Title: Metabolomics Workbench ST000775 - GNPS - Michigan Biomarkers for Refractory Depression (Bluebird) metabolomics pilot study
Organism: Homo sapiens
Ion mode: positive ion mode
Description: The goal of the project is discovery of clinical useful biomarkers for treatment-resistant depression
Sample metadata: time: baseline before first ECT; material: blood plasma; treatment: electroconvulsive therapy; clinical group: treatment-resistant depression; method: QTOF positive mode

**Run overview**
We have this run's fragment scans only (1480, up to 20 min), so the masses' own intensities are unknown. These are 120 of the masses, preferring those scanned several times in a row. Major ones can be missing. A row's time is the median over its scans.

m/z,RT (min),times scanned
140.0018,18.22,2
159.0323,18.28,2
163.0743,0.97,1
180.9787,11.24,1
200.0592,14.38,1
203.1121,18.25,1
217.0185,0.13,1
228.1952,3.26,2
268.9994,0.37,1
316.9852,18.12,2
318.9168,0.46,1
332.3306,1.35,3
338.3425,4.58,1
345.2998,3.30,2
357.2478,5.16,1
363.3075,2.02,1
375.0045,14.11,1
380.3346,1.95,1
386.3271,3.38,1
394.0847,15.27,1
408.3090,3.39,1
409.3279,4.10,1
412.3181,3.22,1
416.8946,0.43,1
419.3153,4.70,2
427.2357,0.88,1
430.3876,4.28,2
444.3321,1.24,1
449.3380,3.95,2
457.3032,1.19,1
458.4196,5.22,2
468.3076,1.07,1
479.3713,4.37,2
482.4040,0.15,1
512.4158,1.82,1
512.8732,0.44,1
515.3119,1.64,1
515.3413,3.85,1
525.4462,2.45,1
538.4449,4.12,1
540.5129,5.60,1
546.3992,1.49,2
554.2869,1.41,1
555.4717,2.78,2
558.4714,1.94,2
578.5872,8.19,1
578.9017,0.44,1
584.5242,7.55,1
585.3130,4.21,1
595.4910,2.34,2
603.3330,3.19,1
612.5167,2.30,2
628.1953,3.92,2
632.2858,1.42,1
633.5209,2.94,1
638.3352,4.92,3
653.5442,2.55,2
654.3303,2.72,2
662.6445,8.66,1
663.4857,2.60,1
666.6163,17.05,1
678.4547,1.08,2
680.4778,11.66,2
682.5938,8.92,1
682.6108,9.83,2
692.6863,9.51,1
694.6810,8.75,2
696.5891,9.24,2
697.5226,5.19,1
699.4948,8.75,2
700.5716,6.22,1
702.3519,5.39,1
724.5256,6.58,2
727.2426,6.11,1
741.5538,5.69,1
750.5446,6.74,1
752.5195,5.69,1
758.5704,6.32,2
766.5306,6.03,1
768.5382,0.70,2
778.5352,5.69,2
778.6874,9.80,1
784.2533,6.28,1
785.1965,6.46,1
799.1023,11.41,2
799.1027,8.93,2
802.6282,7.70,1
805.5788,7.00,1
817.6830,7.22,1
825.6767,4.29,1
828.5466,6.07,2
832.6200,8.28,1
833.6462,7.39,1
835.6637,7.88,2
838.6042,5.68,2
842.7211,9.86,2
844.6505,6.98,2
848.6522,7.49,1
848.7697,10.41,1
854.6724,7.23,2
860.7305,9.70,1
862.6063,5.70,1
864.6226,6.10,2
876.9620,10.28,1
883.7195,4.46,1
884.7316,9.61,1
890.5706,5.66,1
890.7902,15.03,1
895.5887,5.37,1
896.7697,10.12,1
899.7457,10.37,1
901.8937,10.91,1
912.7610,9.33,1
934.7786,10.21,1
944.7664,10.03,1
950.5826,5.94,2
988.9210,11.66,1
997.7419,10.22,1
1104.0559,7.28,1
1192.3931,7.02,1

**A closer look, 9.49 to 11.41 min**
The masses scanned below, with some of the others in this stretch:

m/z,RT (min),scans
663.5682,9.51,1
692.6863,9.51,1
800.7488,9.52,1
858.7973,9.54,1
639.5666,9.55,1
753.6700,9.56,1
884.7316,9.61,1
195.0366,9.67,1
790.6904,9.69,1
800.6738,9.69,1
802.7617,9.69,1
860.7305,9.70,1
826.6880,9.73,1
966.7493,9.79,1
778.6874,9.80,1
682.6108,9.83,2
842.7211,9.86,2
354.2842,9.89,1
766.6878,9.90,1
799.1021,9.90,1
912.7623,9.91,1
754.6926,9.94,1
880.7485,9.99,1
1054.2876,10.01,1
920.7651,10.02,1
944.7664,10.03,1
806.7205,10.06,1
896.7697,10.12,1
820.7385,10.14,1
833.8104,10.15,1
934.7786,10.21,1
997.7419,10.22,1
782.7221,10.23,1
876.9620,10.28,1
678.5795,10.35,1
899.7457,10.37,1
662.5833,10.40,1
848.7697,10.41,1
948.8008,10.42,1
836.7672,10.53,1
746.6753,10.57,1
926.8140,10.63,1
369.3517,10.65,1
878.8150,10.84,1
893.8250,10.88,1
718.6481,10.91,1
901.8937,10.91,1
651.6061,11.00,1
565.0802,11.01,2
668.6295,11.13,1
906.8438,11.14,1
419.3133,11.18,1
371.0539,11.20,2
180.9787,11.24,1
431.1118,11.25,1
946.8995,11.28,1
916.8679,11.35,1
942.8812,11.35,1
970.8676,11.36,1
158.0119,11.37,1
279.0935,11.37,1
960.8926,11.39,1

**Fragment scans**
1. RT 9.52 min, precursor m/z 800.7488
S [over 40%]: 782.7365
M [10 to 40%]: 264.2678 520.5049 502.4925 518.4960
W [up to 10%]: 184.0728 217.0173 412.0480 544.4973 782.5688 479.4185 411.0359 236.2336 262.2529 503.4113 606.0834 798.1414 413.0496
Ion C52H98NO4+, likely [M+H]+ of C52H97NO4; structure open. (p = 0.87).
Candidates for C52H97NO4 [M+H]+, with the chance of each:
- CCCCCC=CCC=CCCCCCCCC(=O)OCC(NC(=O)CCCCCCCCCCCCCCC)C(O)C=CCCCCCCCCCCCCC (in silico) (17%)
- none of these (83%)
Peaks:
- 264.2678 C18H34N+
- 518.4960 C34H64NO2+
- 782.7365 C52H96NO3+ loss of H2O

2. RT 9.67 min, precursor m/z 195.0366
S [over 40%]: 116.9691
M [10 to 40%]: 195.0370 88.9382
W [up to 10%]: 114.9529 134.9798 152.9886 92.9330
Reads as inorganic or metal-containing ion. (p = 0.80)

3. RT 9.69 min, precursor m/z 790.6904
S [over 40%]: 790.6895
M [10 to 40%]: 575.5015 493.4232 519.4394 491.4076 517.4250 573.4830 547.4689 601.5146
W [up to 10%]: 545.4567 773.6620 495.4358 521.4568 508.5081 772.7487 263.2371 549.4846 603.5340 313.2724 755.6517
Lipid: TG 46:3 (C49H88O6, [M+NH4]+).
Peaks:
- 263.2371 C18H31O+
- 491.4076 C31H55O4+
- 493.4232 C31H57O4+
- 508.5081 C33H66NO2+
- 517.4250 C33H57O4+
- 519.4394 C33H59O4+
- 521.4568 C33H61O4+
- 545.4567 C35H61O4+
- 547.4689 C35H63O4+
- 549.4846 C35H65O4+
- 575.5015 C37H67O4+
- 773.6620 C49H89O6+ loss of NH3
- 790.6895 C49H92NO6+ precursor

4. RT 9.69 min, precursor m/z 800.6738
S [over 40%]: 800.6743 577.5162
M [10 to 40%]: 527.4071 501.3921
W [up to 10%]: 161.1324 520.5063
Ion formula probably C50H90NO6+.
Peaks:
- 161.1324 C12H17+
- 501.3921 C32H53O4+
- 520.5063 C34H66NO2+
- 527.4071 C34H55O4+
- 577.5162 C37H69O4+
- 800.6743 C50H90NO6+ precursor

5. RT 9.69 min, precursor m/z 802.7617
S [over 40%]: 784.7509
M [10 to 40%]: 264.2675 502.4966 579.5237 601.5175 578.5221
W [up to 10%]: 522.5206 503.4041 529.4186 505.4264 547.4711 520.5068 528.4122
Tentatively CCCCCCCCC=CCCCCCCCC(=O)OCC(NC(=O)CCCCCCCCCCCCCCC)C(O)C=CCCCCCCCCCCCCC or a related isomer (C52H99NO4, [M+H]+). (p = 0.51).
Peaks:
- 264.2675 C18H34N+
- 502.4966 C34H64NO+
- 505.4264 C32H57O4+
- 547.4711 C35H63O4+
- 784.7509 C52H98NO3+ loss of H2O

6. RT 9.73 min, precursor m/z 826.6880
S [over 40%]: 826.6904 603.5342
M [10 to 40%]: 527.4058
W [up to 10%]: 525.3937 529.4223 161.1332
Ion formula probably C52H92NO6+.
Peaks:
- 161.1332 C12H17+
- 525.3937 C34H53O4+
- 529.4223 C34H57O4+
- 603.5342 C39H71O4+
- 826.6904 C52H92NO6+ precursor

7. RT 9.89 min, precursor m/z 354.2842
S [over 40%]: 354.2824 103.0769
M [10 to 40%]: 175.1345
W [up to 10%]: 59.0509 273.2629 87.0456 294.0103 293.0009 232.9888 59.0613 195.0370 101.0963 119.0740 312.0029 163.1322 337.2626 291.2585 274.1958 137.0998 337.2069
Low-mass fragments fit 163.1322 C8H19O3+, 59.0613 C2H7N2+.

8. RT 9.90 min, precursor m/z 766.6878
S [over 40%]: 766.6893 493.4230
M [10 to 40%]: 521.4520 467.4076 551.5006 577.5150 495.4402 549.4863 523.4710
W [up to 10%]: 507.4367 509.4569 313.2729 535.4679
triacylglycerol; TG 44:1; C47H88O6; [M+NH4]+.
Peaks:
- 467.4076 C29H55O4+
- 493.4230 C31H57O4+
- 495.4402 C31H59O4+
- 523.4710 C33H63O4+
- 549.4863 C35H65O4+
- 551.5006 C35H67O4+
- 766.6893 C47H92NO6+ precursor

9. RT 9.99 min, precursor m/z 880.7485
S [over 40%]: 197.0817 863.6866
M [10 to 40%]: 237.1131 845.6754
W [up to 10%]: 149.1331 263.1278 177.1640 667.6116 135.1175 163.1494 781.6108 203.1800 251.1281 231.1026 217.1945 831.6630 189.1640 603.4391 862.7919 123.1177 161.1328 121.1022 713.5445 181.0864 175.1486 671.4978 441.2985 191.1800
Low-mass fragments fit 163.1494 C12H19+, 149.1331 C11H17+, 135.1175 C10H15+.

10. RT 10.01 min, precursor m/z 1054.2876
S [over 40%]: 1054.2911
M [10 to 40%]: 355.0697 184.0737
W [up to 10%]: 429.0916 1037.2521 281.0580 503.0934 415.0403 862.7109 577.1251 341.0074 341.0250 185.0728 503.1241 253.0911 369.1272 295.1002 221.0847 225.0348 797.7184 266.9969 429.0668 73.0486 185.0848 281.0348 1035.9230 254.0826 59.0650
Reads as siloxane background ion. A better scan would help confirm this. (p = 0.93)

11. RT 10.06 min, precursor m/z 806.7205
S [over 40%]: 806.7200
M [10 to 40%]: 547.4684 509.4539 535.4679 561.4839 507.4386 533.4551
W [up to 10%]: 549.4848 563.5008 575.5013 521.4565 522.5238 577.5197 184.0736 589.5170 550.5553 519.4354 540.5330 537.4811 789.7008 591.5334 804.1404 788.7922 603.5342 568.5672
Lipid: TG 47:2 (C50H92O6, [M+NH4]+). Sum composition; the individual chains are not resolved.
Peaks:
- 507.4386 C32H59O4+
- 509.4539 C32H61O4+
- 521.4565 C33H61O4+
- 522.5238 C34H68NO2+
- 533.4551 C34H61O4+
- 540.5330 C34H70NO3+
- 547.4684 C35H63O4+
- 549.4848 C35H65O4+
- 550.5553 C36H72NO2+
- 563.5008 C36H67O4+
- 575.5013 C37H67O4+
- 577.5197 C37H69O4+
- 589.5170 C38H69O4+
- 591.5334 C38H71O4+
- 789.7008 C50H93O6+ loss of NH3
- 806.7200 C50H96NO6+ precursor

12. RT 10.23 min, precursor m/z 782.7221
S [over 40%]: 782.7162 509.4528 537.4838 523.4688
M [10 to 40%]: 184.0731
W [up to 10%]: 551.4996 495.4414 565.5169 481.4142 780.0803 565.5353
[M+NH4]+ of TG 45:0, C48H92O6 (rule-based lipid annotation).
Peaks:
- 495.4414 C31H59O4+
- 523.4688 C33H63O4+
- 565.5169 C36H69O4+
- 782.7162 C48H96NO6+ precursor

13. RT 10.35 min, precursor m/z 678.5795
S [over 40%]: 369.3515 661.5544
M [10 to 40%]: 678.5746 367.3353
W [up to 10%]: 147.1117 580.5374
A weak lead: CE 18:4;O, C45H72O3, [M+NH4]+. (p = 0.75).
Peaks:
- 367.3353 C27H43+
- 369.3515 C27H45+
- 661.5544 C45H73O3+ loss of NH3
- 678.5746 C45H76NO3+ precursor

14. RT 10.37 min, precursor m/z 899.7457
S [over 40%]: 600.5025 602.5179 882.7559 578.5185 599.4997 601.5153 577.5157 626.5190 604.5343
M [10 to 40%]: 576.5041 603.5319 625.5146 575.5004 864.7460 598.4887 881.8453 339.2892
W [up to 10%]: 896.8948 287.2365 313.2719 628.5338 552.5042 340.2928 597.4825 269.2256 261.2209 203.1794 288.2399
Ion formula probably C55H104KO6+. This ion alone may not settle the call.

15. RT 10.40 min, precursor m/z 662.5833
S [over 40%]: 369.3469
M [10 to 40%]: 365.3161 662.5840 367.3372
Ion formula probably C45H76NO2+. A better scan would help confirm this. Much of the strong signal is not assigned to this ion.

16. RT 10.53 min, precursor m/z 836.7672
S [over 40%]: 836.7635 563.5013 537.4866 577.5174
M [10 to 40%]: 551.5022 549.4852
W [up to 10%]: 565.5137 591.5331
Lipid: TG 49:1 (C52H98O6, [M+NH4]+).
Peaks:
- 537.4866 C34H65O4+
- 549.4852 C35H65O4+
- 551.5022 C35H67O4+
- 563.5013 C36H67O4+
- 577.5174 C37H69O4+
- 591.5331 C38H71O4+
- 836.7635 C52H102NO6+ precursor

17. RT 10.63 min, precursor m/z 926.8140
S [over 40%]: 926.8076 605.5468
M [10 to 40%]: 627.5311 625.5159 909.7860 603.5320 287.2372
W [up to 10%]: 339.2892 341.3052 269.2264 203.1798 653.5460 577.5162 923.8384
Lipid: TG 56:5 (C59H104O6, [M+NH4]+).
Peaks:
- 203.1798 C15H23+
- 269.2264 C20H29+
- 287.2372 C20H31O+
- 339.2892 C21H39O3+
- 341.3052 C21H41O3+
- 577.5162 C37H69O4+
- 603.5320 C39H71O4+
- 605.5468 C39H73O4+
- 625.5159 C41H69O4+
- 627.5311 C41H71O4+
- 653.5460 C43H73O4+
- 909.7860 C59H105O6+ loss of NH3
- 926.8076 C59H108NO6+ precursor

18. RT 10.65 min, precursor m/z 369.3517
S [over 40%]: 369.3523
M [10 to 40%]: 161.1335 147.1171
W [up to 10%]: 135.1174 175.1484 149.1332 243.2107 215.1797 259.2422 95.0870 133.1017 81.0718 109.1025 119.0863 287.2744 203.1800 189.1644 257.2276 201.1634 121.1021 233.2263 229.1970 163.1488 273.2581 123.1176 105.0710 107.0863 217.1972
Composition C27H45+; not identified further. (p = 1.00).
Peaks:
- 105.0710 C8H9+
- 107.0863 C8H11+
- 119.0863 C9H11+
- 121.1021 C9H13+
- 123.1176 C9H15+
- 133.1017 C10H13+
- 135.1174 C10H15+
- 147.1171 C11H15+
- 149.1332 C11H17+
- 161.1335 C12H17+
- 163.1488 C12H19+
- 175.1484 C13H19+ loss of C14H26
- 189.1644 C14H21+ loss of C13H24
- 201.1634 C15H21+ loss of C12H24
- 203.1800 C15H23+ loss of C12H22
- 215.1797 C16H23+ loss of C11H22
- 229.1970 C17H25+ loss of C10H20
- 233.2263 C17H29+ loss of C10H16
- 243.2107 C18H27+ loss of C9H18
- 257.2276 C19H29+ loss of C8H16
- 259.2422 C19H31+ loss of C8H14
- 273.2581 C20H33+ loss of C7H12
- 287.2744 C21H35+ loss of C6H10
- 369.3523 C27H45+ precursor

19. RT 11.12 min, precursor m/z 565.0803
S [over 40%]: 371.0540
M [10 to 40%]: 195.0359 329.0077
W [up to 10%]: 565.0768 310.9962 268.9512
Candidate ion formulas, none certain: C27H22N2O8PS+ 0.10.

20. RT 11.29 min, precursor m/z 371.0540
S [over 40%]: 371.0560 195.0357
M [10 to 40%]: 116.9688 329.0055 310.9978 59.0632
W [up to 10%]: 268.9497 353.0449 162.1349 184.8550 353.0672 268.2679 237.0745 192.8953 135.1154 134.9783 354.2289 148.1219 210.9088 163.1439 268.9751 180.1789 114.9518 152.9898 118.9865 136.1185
Reads as metal adduct ion. (p = 0.78)

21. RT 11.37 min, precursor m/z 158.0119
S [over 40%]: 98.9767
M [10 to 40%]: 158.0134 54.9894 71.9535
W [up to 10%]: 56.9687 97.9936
Reads as inorganic or metal-containing ion. (p = 0.80)

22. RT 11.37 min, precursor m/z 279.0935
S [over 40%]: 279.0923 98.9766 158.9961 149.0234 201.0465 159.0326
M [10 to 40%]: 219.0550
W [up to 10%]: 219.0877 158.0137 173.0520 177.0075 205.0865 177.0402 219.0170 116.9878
Composition C18H16OP+; not identified further. Much of the strong signal is not assigned to this ion.

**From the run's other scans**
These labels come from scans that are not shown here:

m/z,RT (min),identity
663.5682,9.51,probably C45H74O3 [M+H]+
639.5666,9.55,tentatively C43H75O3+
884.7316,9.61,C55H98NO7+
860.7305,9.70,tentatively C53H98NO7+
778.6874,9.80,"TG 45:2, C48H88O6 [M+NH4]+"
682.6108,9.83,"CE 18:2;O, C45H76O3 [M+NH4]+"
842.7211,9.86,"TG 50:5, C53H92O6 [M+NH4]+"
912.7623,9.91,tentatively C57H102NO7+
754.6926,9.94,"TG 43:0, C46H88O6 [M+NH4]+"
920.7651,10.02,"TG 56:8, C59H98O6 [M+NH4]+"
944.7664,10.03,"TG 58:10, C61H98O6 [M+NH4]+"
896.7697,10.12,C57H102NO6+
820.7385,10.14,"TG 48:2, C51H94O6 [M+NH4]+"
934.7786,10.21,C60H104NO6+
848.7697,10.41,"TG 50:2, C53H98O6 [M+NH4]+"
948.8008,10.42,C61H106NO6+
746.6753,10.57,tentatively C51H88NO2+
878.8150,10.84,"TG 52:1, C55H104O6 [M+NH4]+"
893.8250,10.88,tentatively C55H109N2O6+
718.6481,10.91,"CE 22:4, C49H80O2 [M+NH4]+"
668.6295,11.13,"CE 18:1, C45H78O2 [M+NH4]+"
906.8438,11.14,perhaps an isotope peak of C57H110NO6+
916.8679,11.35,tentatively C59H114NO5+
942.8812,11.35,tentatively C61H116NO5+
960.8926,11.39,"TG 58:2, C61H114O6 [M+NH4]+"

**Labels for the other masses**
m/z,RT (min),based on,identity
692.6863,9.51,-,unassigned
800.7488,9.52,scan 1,probably C52H97NO4 [M+H]+
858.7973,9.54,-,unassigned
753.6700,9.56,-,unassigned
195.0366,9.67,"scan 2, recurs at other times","probably an inorganic or metal-containing ion (perhaps background, or a peak's tail)"
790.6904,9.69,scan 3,"TG 46:3, C49H88O6 [M+NH4]+"
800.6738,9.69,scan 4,tentatively C50H90NO6+
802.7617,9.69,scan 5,"tentatively CCCCCCCCC=CCCCCCCCC(=O)OCC(NC(=O)CCCCCCCCCCCCCCC)C(O)C=CCCCCCCCCCCCCC or an isomer, C52H99NO4 [M+H]+"
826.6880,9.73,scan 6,tentatively C52H92NO6+
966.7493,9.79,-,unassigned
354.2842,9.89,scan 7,unassigned
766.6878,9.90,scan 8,"TG 44:1, C47H88O6 [M+NH4]+"
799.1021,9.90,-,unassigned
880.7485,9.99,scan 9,unassigned
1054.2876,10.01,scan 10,probably a siloxane background ion
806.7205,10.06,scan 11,"TG 47:2, C50H92O6 [M+NH4]+"
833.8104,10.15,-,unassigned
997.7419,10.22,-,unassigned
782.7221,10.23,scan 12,"TG 45:0, C48H92O6 [M+NH4]+"
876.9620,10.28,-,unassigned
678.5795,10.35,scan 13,"tentatively CE 18:4;O, C45H72O3 [M+NH4]+"
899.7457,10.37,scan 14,tentatively C55H104KO6+
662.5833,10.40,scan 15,tentatively C45H76NO2+ (the spectrum may be mixed)
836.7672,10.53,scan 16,"TG 49:1, C52H98O6 [M+NH4]+"
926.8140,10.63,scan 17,"TG 56:5, C59H104O6 [M+NH4]+"
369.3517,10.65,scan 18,C27H45+
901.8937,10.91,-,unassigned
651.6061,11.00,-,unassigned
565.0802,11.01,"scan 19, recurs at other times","unassigned (perhaps background, or a peak's tail)"
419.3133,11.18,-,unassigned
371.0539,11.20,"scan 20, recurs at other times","probably a metal adduct ion (perhaps background, or a peak's tail)"
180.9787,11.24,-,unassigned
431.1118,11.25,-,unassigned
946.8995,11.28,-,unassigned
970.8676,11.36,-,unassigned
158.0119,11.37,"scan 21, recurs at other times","probably an inorganic or metal-containing ion (perhaps background, or a peak's tail)"
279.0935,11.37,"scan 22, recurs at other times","probably C18H16OP+ (the spectrum may be mixed) (perhaps background, or a peak's tail)"